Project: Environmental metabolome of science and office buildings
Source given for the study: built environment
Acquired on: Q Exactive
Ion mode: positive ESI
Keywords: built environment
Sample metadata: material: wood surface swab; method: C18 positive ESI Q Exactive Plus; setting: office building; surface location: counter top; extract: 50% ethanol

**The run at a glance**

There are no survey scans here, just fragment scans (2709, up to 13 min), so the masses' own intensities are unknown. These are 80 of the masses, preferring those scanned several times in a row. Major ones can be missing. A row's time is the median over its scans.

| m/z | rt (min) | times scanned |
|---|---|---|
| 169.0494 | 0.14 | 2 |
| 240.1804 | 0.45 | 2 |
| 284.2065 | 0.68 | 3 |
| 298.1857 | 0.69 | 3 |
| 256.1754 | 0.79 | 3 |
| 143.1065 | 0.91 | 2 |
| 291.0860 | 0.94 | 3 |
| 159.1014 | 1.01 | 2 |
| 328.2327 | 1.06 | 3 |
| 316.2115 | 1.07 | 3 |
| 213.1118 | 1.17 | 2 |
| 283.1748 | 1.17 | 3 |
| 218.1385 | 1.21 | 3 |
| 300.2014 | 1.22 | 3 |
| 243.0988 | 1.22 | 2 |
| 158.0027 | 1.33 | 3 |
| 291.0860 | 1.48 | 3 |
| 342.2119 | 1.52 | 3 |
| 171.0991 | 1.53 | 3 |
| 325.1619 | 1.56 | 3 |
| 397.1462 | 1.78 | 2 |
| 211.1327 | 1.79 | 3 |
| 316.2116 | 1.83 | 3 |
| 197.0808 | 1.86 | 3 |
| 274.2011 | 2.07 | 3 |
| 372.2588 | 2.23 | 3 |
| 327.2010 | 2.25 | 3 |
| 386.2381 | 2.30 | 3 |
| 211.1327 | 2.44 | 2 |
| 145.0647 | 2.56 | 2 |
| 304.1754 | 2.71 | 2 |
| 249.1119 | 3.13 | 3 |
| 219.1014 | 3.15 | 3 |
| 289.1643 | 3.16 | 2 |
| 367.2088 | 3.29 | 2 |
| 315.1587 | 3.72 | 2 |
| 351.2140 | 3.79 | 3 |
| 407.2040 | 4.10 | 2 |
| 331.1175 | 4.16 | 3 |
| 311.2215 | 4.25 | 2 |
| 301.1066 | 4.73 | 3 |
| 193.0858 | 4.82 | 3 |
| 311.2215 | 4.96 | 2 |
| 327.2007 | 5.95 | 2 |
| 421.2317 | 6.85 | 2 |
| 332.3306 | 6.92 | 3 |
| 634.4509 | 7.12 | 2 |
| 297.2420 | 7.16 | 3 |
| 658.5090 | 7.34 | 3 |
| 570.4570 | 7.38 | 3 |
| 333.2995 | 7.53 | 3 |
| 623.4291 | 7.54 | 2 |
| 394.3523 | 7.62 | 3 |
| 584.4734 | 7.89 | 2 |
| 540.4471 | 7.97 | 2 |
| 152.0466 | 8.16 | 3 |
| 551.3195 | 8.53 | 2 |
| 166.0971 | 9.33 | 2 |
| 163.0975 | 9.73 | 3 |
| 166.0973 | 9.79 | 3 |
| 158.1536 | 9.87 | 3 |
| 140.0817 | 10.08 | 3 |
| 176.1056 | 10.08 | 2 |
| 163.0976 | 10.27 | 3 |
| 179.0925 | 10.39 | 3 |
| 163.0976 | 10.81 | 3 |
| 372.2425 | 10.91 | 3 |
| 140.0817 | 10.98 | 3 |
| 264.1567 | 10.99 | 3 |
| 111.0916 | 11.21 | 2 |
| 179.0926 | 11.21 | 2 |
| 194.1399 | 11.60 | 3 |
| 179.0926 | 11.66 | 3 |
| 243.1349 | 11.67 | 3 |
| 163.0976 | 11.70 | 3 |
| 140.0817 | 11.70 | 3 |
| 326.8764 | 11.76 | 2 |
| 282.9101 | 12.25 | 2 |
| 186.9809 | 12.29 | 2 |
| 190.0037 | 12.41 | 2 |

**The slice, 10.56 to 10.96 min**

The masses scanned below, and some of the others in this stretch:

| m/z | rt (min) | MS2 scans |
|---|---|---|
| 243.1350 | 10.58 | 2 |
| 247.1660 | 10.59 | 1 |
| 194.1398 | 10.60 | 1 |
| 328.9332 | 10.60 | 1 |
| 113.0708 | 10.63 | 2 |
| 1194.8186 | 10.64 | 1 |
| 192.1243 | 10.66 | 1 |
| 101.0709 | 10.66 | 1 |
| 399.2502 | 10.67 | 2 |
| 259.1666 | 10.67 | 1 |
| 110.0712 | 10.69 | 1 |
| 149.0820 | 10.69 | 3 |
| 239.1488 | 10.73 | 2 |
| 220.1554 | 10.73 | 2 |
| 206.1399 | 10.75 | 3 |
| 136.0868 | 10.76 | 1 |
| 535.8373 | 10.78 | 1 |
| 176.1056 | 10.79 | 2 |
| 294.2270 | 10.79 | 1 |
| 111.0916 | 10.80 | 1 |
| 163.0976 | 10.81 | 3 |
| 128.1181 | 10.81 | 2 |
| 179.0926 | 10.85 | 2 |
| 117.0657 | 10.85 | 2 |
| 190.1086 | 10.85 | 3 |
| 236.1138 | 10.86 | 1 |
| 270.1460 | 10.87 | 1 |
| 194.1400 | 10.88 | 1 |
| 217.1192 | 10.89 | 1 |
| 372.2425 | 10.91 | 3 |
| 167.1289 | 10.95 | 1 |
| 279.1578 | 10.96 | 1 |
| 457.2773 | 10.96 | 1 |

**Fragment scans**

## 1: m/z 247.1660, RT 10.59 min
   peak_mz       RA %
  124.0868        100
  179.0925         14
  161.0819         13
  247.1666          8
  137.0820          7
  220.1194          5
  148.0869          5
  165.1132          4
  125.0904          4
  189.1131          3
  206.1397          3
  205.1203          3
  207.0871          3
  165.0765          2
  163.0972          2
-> The ion is C12H19N6+.
Annotated peaks: m/z 124.0868 C6H10N3+; m/z 137.0820 C6H9N4+; m/z 148.0869 C8H10N3+ (loss of C4H9N3); m/z 161.0819 C8H9N4+ (loss of C4H10N2); m/z 247.1666 precursor

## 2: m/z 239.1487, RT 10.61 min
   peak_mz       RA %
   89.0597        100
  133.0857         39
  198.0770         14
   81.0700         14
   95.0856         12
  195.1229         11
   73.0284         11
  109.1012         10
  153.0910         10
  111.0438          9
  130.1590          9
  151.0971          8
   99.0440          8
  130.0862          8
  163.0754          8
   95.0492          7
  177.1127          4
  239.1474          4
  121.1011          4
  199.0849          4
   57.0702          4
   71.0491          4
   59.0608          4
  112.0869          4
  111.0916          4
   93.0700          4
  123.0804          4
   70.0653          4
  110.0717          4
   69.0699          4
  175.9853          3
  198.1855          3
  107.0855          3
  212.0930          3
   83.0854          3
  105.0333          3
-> [M+H]+ of C10H22O6: pentaethylene glycol, OCCOCCOCCOCCOCCO.
Annotated peaks: m/z 57.0702 C4H9+; m/z 73.0284 C3H5O2+; m/z 81.0700 C6H9+; m/z 89.0597 C4H9O2+; m/z 95.0492 C6H7O+; m/z 95.0856 C7H11+; m/z 99.0440 C5H7O2+; m/z 109.1012 C8H13+; m/z 111.0438 C6H7O2+; m/z 121.1011 C9H13+; m/z 133.0857 C6H13O3+; m/z 151.0971 C6H15O4+ (loss of C4H8O2); m/z 153.0910 C9H13O2+; m/z 177.1127 C8H17O4+ (loss of C2H6O2); m/z 195.1229 C8H19O5+ (loss of C2H4O); m/z 239.1474 precursor
Candidates for C10H22O6 [M+H]+, with the chance of each: pentaethylene glycol, OCCOCCOCCOCCOCCO, p=0.93; none of these, p=0.07

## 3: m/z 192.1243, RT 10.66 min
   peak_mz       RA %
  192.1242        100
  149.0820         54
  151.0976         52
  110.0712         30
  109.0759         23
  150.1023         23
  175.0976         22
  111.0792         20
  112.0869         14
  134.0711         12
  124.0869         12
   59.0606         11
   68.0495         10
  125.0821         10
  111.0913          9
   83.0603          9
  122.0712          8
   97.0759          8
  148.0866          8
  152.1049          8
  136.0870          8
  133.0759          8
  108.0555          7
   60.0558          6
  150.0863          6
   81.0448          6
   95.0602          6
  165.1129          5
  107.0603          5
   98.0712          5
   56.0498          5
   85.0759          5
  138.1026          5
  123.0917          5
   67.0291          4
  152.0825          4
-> The ion is C9H14N5+.
Annotated peaks: m/z 56.0498 C3H6N+; m/z 59.0606 C2H7N2+; m/z 67.0291 C3H3N2+; m/z 68.0495 C4H6N+; m/z 81.0448 C4H5N2+; m/z 83.0603 C4H7N2+; m/z 85.0759 C4H9N2+; m/z 95.0602 C5H7N2+ (loss of C4H7N3); m/z 97.0759 C5H9N2+ (loss of C4H5N3); m/z 98.0712 C4H8N3+ (loss of C5H6N2); m/z 107.0603 C6H7N2+ (loss of C3H7N3); m/z 108.0555 C5H6N3+ (loss of C4H8N2); m/z 109.0759 C6H9N2+ (loss of C3H5N3); m/z 110.0712 C5H8N3+ (loss of C4H6N2); m/z 111.0913 C6H11N2+ (loss of C3H3N3); m/z 112.0869 C5H10N3+ (loss of C4H4N2); m/z 122.0712 C6H8N3+ (loss of C3H6N2); m/z 123.0917 C7H11N2+ (loss of C2H3N3); m/z 124.0869 C6H10N3+ (loss of C3H4N2); m/z 125.0821 C5H9N4+ (loss of C4H5N); m/z 133.0759 C8H9N2+ (loss of CH5N3); m/z 134.0711 C7H8N3+ (loss of C2H6N2); m/z 136.0870 C7H10N3+ (loss of C2H4N2); m/z 138.1026 C7H12N3+ (loss of C2H2N2); m/z 148.0866 C8H10N3+ (loss of CH4N2); m/z 149.0820 C7H9N4+ (loss of C2H5N); m/z 150.1023 C8H12N3+ (loss of CH2N2); m/z 151.0976 C7H11N4+ (loss of C2H3N); m/z 152.1049 C7H12N4+•; m/z 165.1129 C8H13N4+ (loss of HCN); m/z 175.0976 C9H11N4+ (loss of NH3); m/z 192.1242 precursor

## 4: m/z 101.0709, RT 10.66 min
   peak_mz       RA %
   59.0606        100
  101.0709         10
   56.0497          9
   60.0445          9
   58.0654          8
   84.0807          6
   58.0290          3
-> C4H9N2O+; most likely C4H8N2O as [M+H]+. No structure assigned.
Annotated peaks: m/z 56.0497 C3H6N+ (loss of CH3NO); m/z 58.0654 C3H8N+ (loss of HNCO); m/z 59.0606 C2H7N2+ (loss of C2H2O); m/z 60.0445 C2H6NO+ (loss of C2H3N); m/z 101.0709 precursor

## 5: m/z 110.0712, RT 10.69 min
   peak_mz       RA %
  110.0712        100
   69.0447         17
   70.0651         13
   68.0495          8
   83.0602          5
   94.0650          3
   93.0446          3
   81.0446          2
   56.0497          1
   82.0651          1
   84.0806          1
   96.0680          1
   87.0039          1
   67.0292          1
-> The ion is C5H8N3+. May be an in-source fragment.
Annotated peaks: m/z 56.0497 C3H6N+ (loss of C2H2N2); m/z 68.0495 C4H6N+ (loss of CH2N2); m/z 69.0447 C3H5N2+ (loss of C2H3N); m/z 70.0651 C4H8N+ (loss of CN2); m/z 81.0446 C4H5N2+ (loss of CH3N); m/z 83.0602 C4H7N2+ (loss of HCN); m/z 93.0446 C5H5N2+ (loss of NH3); m/z 110.0712 precursor

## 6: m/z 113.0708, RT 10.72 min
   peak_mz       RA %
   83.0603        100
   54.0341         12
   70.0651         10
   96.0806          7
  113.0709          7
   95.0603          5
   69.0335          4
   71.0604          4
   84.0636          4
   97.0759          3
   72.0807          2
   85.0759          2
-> The ion is C5H9N2O+.
Annotated peaks: m/z 54.0341 C3H4N+ (loss of C2H5NO); m/z 70.0651 C4H8N+ (loss of HNCO); m/z 83.0603 C4H7N2+ (loss of CH2O); m/z 95.0603 C5H7N2+ (loss of H2O); m/z 113.0709 precursor

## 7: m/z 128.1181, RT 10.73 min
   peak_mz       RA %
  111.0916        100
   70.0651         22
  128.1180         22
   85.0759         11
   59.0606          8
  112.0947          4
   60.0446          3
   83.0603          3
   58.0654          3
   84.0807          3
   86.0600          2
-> The ion is C6H14N3+.
Annotated peaks: m/z 59.0606 C2H7N2+ (loss of C4H7N); m/z 70.0651 C4H8N+ (loss of C2H6N2); m/z 85.0759 C4H9N2+ (loss of C2H5N); m/z 111.0916 C6H11N2+ (loss of NH3); m/z 128.1180 precursor
Candidates for C6H13N3 [M+H]+, with the chance of each: 2-(2-methyl-4,5-dihydroimidazol-1-yl)ethanamine, CC1=NCCN1CCN, p=0.10; none of these, p=0.90

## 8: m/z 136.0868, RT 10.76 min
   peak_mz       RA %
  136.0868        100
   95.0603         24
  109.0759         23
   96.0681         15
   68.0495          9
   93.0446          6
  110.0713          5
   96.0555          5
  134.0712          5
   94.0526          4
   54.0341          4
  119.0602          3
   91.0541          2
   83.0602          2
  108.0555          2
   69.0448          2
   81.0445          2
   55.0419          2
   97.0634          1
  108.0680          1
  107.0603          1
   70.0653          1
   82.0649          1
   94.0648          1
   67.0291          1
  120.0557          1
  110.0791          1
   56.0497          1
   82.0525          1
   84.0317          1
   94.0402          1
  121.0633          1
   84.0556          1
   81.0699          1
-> The ion is C7H10N3+.
Annotated peaks: m/z 54.0341 C3H4N+ (loss of C4H6N2); m/z 67.0291 C3H3N2+ (loss of C4H7N); m/z 68.0495 C4H6N+ (loss of C3H4N2); m/z 69.0448 C3H5N2+ (loss of C4H5N); m/z 70.0653 C4H8N+ (loss of C3H2N2); m/z 81.0445 C4H5N2+ (loss of C3H5N); m/z 82.0649 C5H8N+ (loss of C2H2N2); m/z 83.0602 C4H7N2+ (loss of C3H3N); m/z 93.0446 C5H5N2+ (loss of C2H5N); m/z 94.0526 C5H6N2+•; m/z 94.0648 C6H8N+ (loss of CH2N2); m/z 95.0603 C5H7N2+ (loss of C2H3N); m/z 96.0555 C4H6N3+ (loss of C3H4); m/z 107.0603 C6H7N2+ (loss of CH3N); m/z 108.0555 C5H6N3+ (loss of C2H4); m/z 109.0759 C6H9N2+ (loss of HCN); m/z 110.0713 C5H8N3+ (loss of C2H2); m/z 119.0602 C7H7N2+ (loss of NH3); m/z 120.0557 C6H6N3+ (loss of CH4); m/z 136.0868 precursor

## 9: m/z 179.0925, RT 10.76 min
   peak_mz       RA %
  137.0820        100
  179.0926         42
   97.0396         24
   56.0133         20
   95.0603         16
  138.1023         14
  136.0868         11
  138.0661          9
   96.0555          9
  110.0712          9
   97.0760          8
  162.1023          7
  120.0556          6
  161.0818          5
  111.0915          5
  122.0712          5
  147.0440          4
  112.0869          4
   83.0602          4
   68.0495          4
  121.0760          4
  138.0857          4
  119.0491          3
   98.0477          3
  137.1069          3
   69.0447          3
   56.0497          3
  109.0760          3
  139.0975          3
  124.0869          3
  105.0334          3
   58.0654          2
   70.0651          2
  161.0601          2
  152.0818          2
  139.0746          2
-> The ion is C8H11N4O+.
Annotated peaks: m/z 56.0133 C2H2NO+; m/z 68.0495 C4H6N+; m/z 83.0602 C4H7N2+ (loss of C4H4N2O); m/z 95.0603 C5H7N2+ (loss of C3H4N2O); m/z 96.0555 C4H6N3+ (loss of C4H5NO); m/z 97.0396 C4H5N2O+ (loss of C4H6N2); m/z 97.0760 C5H9N2+ (loss of C3H2N2O); m/z 110.0712 C5H8N3+ (loss of C3H3NO); m/z 111.0915 C6H11N2+ (loss of C2N2O); m/z 112.0869 C5H10N3+ (loss of C3HNO); m/z 120.0556 C6H6N3+ (loss of C2H5NO); m/z 122.0712 C6H8N3+ (loss of C2H3NO); m/z 136.0868 C7H10N3+ (loss of HNCO); m/z 137.0820 C6H9N4+ (loss of C2H2O); m/z 138.0661 C6H8N3O+ (loss of C2H3N); m/z 161.0818 C8H9N4+ (loss of H2O); m/z 179.0926 precursor

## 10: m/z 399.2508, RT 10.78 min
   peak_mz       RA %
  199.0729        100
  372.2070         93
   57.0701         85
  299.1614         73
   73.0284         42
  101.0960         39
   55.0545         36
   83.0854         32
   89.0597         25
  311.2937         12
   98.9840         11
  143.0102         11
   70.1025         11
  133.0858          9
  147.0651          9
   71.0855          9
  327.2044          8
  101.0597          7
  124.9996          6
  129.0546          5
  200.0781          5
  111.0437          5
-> [M+H]+ of C18H39O7P: Tri(butoxyethyl)phosphate, CCCCOCCOP(=O)(OCCOCCCC)OCCOCCCC. Likely class: Organic phosphoric acids and derivatives.
Annotated peaks: m/z 55.0545 C4H7+; m/z 57.0701 C4H9+; m/z 71.0855 C5H11+; m/z 73.0284 C3H5O2+; m/z 83.0854 C6H11+; m/z 89.0597 C4H9O2+; m/z 98.9840 H4O4P+; m/z 101.0597 C5H9O2+; m/z 101.0960 C6H13O+; m/z 111.0437 C6H7O2+; m/z 124.9996 C2H6O4P+; m/z 129.0546 C6H9O3+; m/z 133.0858 C6H13O3+; m/z 143.0102 C2H8O5P+; m/z 147.0651 C6H11O4+; m/z 199.0729 C6H16O5P+; m/z 299.1614 C12H28O6P+
Candidates for C18H39O7P [M+H]+, with the chance of each: Tri(butoxyethyl)phosphate, CCCCOCCOP(=O)(OCCOCCCC)OCCOCCCC, p=0.94; none of these, p=0.06

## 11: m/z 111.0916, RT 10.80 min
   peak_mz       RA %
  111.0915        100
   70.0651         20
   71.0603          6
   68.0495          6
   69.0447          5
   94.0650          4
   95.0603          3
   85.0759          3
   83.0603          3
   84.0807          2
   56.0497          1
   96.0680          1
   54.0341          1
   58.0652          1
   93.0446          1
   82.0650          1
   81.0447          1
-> The ion is C6H11N2+.
Annotated peaks: m/z 54.0341 C3H4N+ (loss of C3H7N); m/z 56.0497 C3H6N+ (loss of C3H5N); m/z 68.0495 C4H6N+ (loss of C2H5N); m/z 69.0447 C3H5N2+ (loss of C3H6); m/z 70.0651 C4H8N+ (loss of C2H3N); m/z 71.0603 C3H7N2+ (loss of C3H4); m/z 83.0603 C4H7N2+ (loss of C2H4); m/z 84.0807 C5H10N+ (loss of HCN); m/z 85.0759 C4H9N2+ (loss of C2H2); m/z 94.0650 C6H8N+ (loss of NH3); m/z 95.0603 C5H7N2+ (loss of CH4); m/z 111.0915 precursor

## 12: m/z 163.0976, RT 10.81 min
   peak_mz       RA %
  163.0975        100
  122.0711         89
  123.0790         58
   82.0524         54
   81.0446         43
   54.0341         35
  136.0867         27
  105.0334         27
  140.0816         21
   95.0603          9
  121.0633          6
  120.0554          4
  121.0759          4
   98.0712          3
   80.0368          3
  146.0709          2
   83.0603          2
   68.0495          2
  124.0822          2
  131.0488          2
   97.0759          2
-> The ion is C8H11N4+.
Annotated peaks: m/z 54.0341 C3H4N+; m/z 81.0446 C4H5N2+ (loss of C4H6N2); m/z 95.0603 C5H7N2+ (loss of C3H4N2); m/z 120.0554 C6H6N3+ (loss of C2H5N); m/z 121.0759 C7H9N2+ (loss of CH2N2); m/z 122.0711 C6H8N3+ (loss of C2H3N); m/z 123.0790 C6H9N3+•; m/z 136.0867 C7H10N3+ (loss of HCN); m/z 163.0975 precursor

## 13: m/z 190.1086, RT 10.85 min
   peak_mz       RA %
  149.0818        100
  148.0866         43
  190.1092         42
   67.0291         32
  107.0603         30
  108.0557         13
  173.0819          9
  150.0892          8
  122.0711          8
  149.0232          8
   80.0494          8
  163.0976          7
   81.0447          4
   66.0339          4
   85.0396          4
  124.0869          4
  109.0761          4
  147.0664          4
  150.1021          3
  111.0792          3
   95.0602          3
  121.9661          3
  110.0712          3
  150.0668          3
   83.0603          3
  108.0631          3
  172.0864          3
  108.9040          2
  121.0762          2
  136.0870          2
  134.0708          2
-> The ion is C9H12N5+.
Annotated peaks: m/z 67.0291 C3H3N2+; m/z 80.0494 C5H6N+; m/z 81.0447 C4H5N2+; m/z 107.0603 C6H7N2+ (loss of C3H5N3); m/z 108.0557 C5H6N3+ (loss of C4H6N2); m/z 122.0711 C6H8N3+ (loss of C3H4N2); m/z 148.0866 C8H10N3+ (loss of CH2N2); m/z 149.0818 C7H9N4+ (loss of C2H3N); m/z 163.0976 C8H11N4+ (loss of HCN); m/z 173.0819 C9H9N4+ (loss of NH3); m/z 190.1092 precursor

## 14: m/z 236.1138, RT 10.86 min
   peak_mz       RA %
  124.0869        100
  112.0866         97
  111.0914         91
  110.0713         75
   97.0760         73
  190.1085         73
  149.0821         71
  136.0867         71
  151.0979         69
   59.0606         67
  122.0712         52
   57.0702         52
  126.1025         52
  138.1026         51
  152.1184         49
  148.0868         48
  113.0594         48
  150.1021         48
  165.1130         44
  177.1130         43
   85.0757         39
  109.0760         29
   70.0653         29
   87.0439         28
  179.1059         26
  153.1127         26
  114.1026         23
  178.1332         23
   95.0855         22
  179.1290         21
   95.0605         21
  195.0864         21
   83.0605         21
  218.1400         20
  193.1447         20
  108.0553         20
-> Precursor ion composition C10H14N5O2+; no structure assigned.
Annotated peaks: m/z 57.0702 C4H9+; m/z 59.0606 C2H7N2+; m/z 70.0653 C4H8N+; m/z 83.0605 C4H7N2+; m/z 85.0757 C4H9N2+; m/z 87.0439 C4H7O2+; m/z 95.0605 C5H7N2+; m/z 95.0855 C7H11+; m/z 97.0760 C5H9N2+; m/z 108.0553 C5H6N3+; m/z 109.0760 C6H9N2+; m/z 110.0713 C5H8N3+; m/z 111.0914 C6H11N2+; m/z 112.0866 C5H10N3+; m/z 113.0594 C6H9O2+; m/z 122.0712 C6H8N3+; m/z 124.0869 C6H10N3+; m/z 126.1025 C6H12N3+; m/z 136.0867 C7H10N3+; m/z 138.1026 C7H12N3+ (loss of C3H2N2O2); m/z 148.0868 C8H10N3+ (loss of C2H4N2O2); m/z 149.0821 C7H9N4+ (loss of C3H5NO2); m/z 150.1021 C8H12N3+ (loss of C2H2N2O2); m/z 151.0979 C7H11N4+ (loss of C3H3NO2); m/z 152.1184 C8H14N3+ (loss of C2N2O2); m/z 153.1127 C7H13N4+ (loss of C3HNO2); m/z 165.1130 C8H13N4+ (loss of C2HNO2); m/z 179.1059 C9H13N3O+•; m/z 190.1085 C9H12N5+ (loss of CH2O2)

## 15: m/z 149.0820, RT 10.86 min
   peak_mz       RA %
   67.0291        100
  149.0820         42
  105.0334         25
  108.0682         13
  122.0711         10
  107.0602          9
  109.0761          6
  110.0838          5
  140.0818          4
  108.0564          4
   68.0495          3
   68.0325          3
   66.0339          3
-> The ion is C7H9N4+.
Annotated peaks: m/z 67.0291 C3H3N2+ (loss of C4H6N2); m/z 107.0602 C6H7N2+ (loss of CH2N2); m/z 108.0682 C6H8N2+•; m/z 109.0761 C6H9N2+ (loss of CN2); m/z 122.0711 C6H8N3+ (loss of HCN); m/z 149.0820 precursor

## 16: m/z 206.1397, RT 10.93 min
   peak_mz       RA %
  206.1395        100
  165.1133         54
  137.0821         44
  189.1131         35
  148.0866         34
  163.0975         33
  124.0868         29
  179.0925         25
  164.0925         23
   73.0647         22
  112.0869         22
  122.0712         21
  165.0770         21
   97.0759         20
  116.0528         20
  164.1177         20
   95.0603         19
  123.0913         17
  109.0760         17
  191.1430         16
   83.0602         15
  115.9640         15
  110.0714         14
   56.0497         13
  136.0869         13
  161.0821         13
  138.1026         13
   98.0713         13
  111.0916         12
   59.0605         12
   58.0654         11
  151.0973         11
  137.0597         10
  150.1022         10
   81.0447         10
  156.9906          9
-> Best ion formula, uncertain: C10H16N5+.
Annotated peaks: m/z 56.0497 C3H6N+; m/z 58.0654 C3H8N+; m/z 59.0605 C2H7N2+; m/z 81.0447 C4H5N2+; m/z 83.0602 C4H7N2+; m/z 95.0603 C5H7N2+; m/z 97.0759 C5H9N2+; m/z 98.0713 C4H8N3+; m/z 109.0760 C6H9N2+ (loss of C4H7N3); m/z 110.0714 C5H8N3+ (loss of C5H8N2); m/z 111.0916 C6H11N2+ (loss of C4H5N3); m/z 112.0869 C5H10N3+ (loss of C5H6N2); m/z 122.0712 C6H8N3+ (loss of C4H8N2); m/z 123.0913 C7H11N2+ (loss of C3H5N3); m/z 124.0868 C6H10N3+ (loss of C4H6N2); m/z 136.0869 C7H10N3+ (loss of C3H6N2); m/z 137.0821 C6H9N4+ (loss of C4H7N); m/z 138.1026 C7H12N3+ (loss of C3H4N2); m/z 148.0866 C8H10N3+ (loss of C2H6N2); m/z 150.1022 C8H12N3+ (loss of C2H4N2); m/z 151.0973 C7H11N4+ (loss of C3H5N); m/z 161.0821 C8H9N4+ (loss of C2H7N); m/z 163.0975 C8H11N4+ (loss of C2H5N); m/z 164.0925 C7H10N5+ (loss of C3H6); m/z 164.1177 C9H14N3+ (loss of CH2N2); m/z 165.1133 C8H13N4+ (loss of C2H3N); m/z 189.1131 C10H13N4+ (loss of NH3); m/z 206.1395 precursor

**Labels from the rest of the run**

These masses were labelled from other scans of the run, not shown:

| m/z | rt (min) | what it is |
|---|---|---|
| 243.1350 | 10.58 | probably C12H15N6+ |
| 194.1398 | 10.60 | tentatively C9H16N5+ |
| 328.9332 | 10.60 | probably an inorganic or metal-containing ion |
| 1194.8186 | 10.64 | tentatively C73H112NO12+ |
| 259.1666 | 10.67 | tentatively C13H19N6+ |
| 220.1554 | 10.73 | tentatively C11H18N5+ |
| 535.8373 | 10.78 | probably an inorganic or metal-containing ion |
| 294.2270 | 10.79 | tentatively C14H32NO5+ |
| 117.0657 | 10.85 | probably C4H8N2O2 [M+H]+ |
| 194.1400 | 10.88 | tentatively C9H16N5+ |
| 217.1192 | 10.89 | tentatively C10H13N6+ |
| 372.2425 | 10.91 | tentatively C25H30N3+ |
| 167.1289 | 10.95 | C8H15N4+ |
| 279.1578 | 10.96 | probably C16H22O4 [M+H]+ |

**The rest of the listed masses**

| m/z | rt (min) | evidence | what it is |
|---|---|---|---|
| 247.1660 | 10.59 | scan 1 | C12H19N6+ |
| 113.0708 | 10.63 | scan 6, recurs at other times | C5H9N2O+ (perhaps background, or a peak's tail) |
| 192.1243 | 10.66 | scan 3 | C9H14N5+ |
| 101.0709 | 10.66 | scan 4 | probably C4H8N2O [M+H]+ |
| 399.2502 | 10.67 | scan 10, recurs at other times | Tri(butoxyethyl)phosphate, C18H39O7P [M+H]+, usually a lab contaminant (perhaps background, or a peak's tail) |
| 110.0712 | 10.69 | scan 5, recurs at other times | C5H8N3+ (perhaps background, or a peak's tail) |
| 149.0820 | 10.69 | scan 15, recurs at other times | C7H9N4+ (perhaps background, or a peak's tail) |
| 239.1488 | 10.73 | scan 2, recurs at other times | pentaethylene glycol, C10H22O6 [M+H]+, usually a lab contaminant (perhaps background, or a peak's tail) |
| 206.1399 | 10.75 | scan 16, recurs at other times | tentatively C10H16N5+ (perhaps background, or a peak's tail) |
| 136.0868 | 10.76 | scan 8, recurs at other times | C7H10N3+ (perhaps background, or a peak's tail) |
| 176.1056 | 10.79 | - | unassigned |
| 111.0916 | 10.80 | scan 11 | C6H11N2+ |
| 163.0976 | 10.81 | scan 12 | C8H11N4+ |
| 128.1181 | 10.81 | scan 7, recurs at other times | C6H14N3+ (perhaps background, or a peak's tail) |
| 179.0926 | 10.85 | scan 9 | C8H11N4O+ |
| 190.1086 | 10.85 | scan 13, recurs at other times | C9H12N5+ (perhaps background, or a peak's tail) |
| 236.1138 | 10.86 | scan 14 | C10H14N5O2+ |
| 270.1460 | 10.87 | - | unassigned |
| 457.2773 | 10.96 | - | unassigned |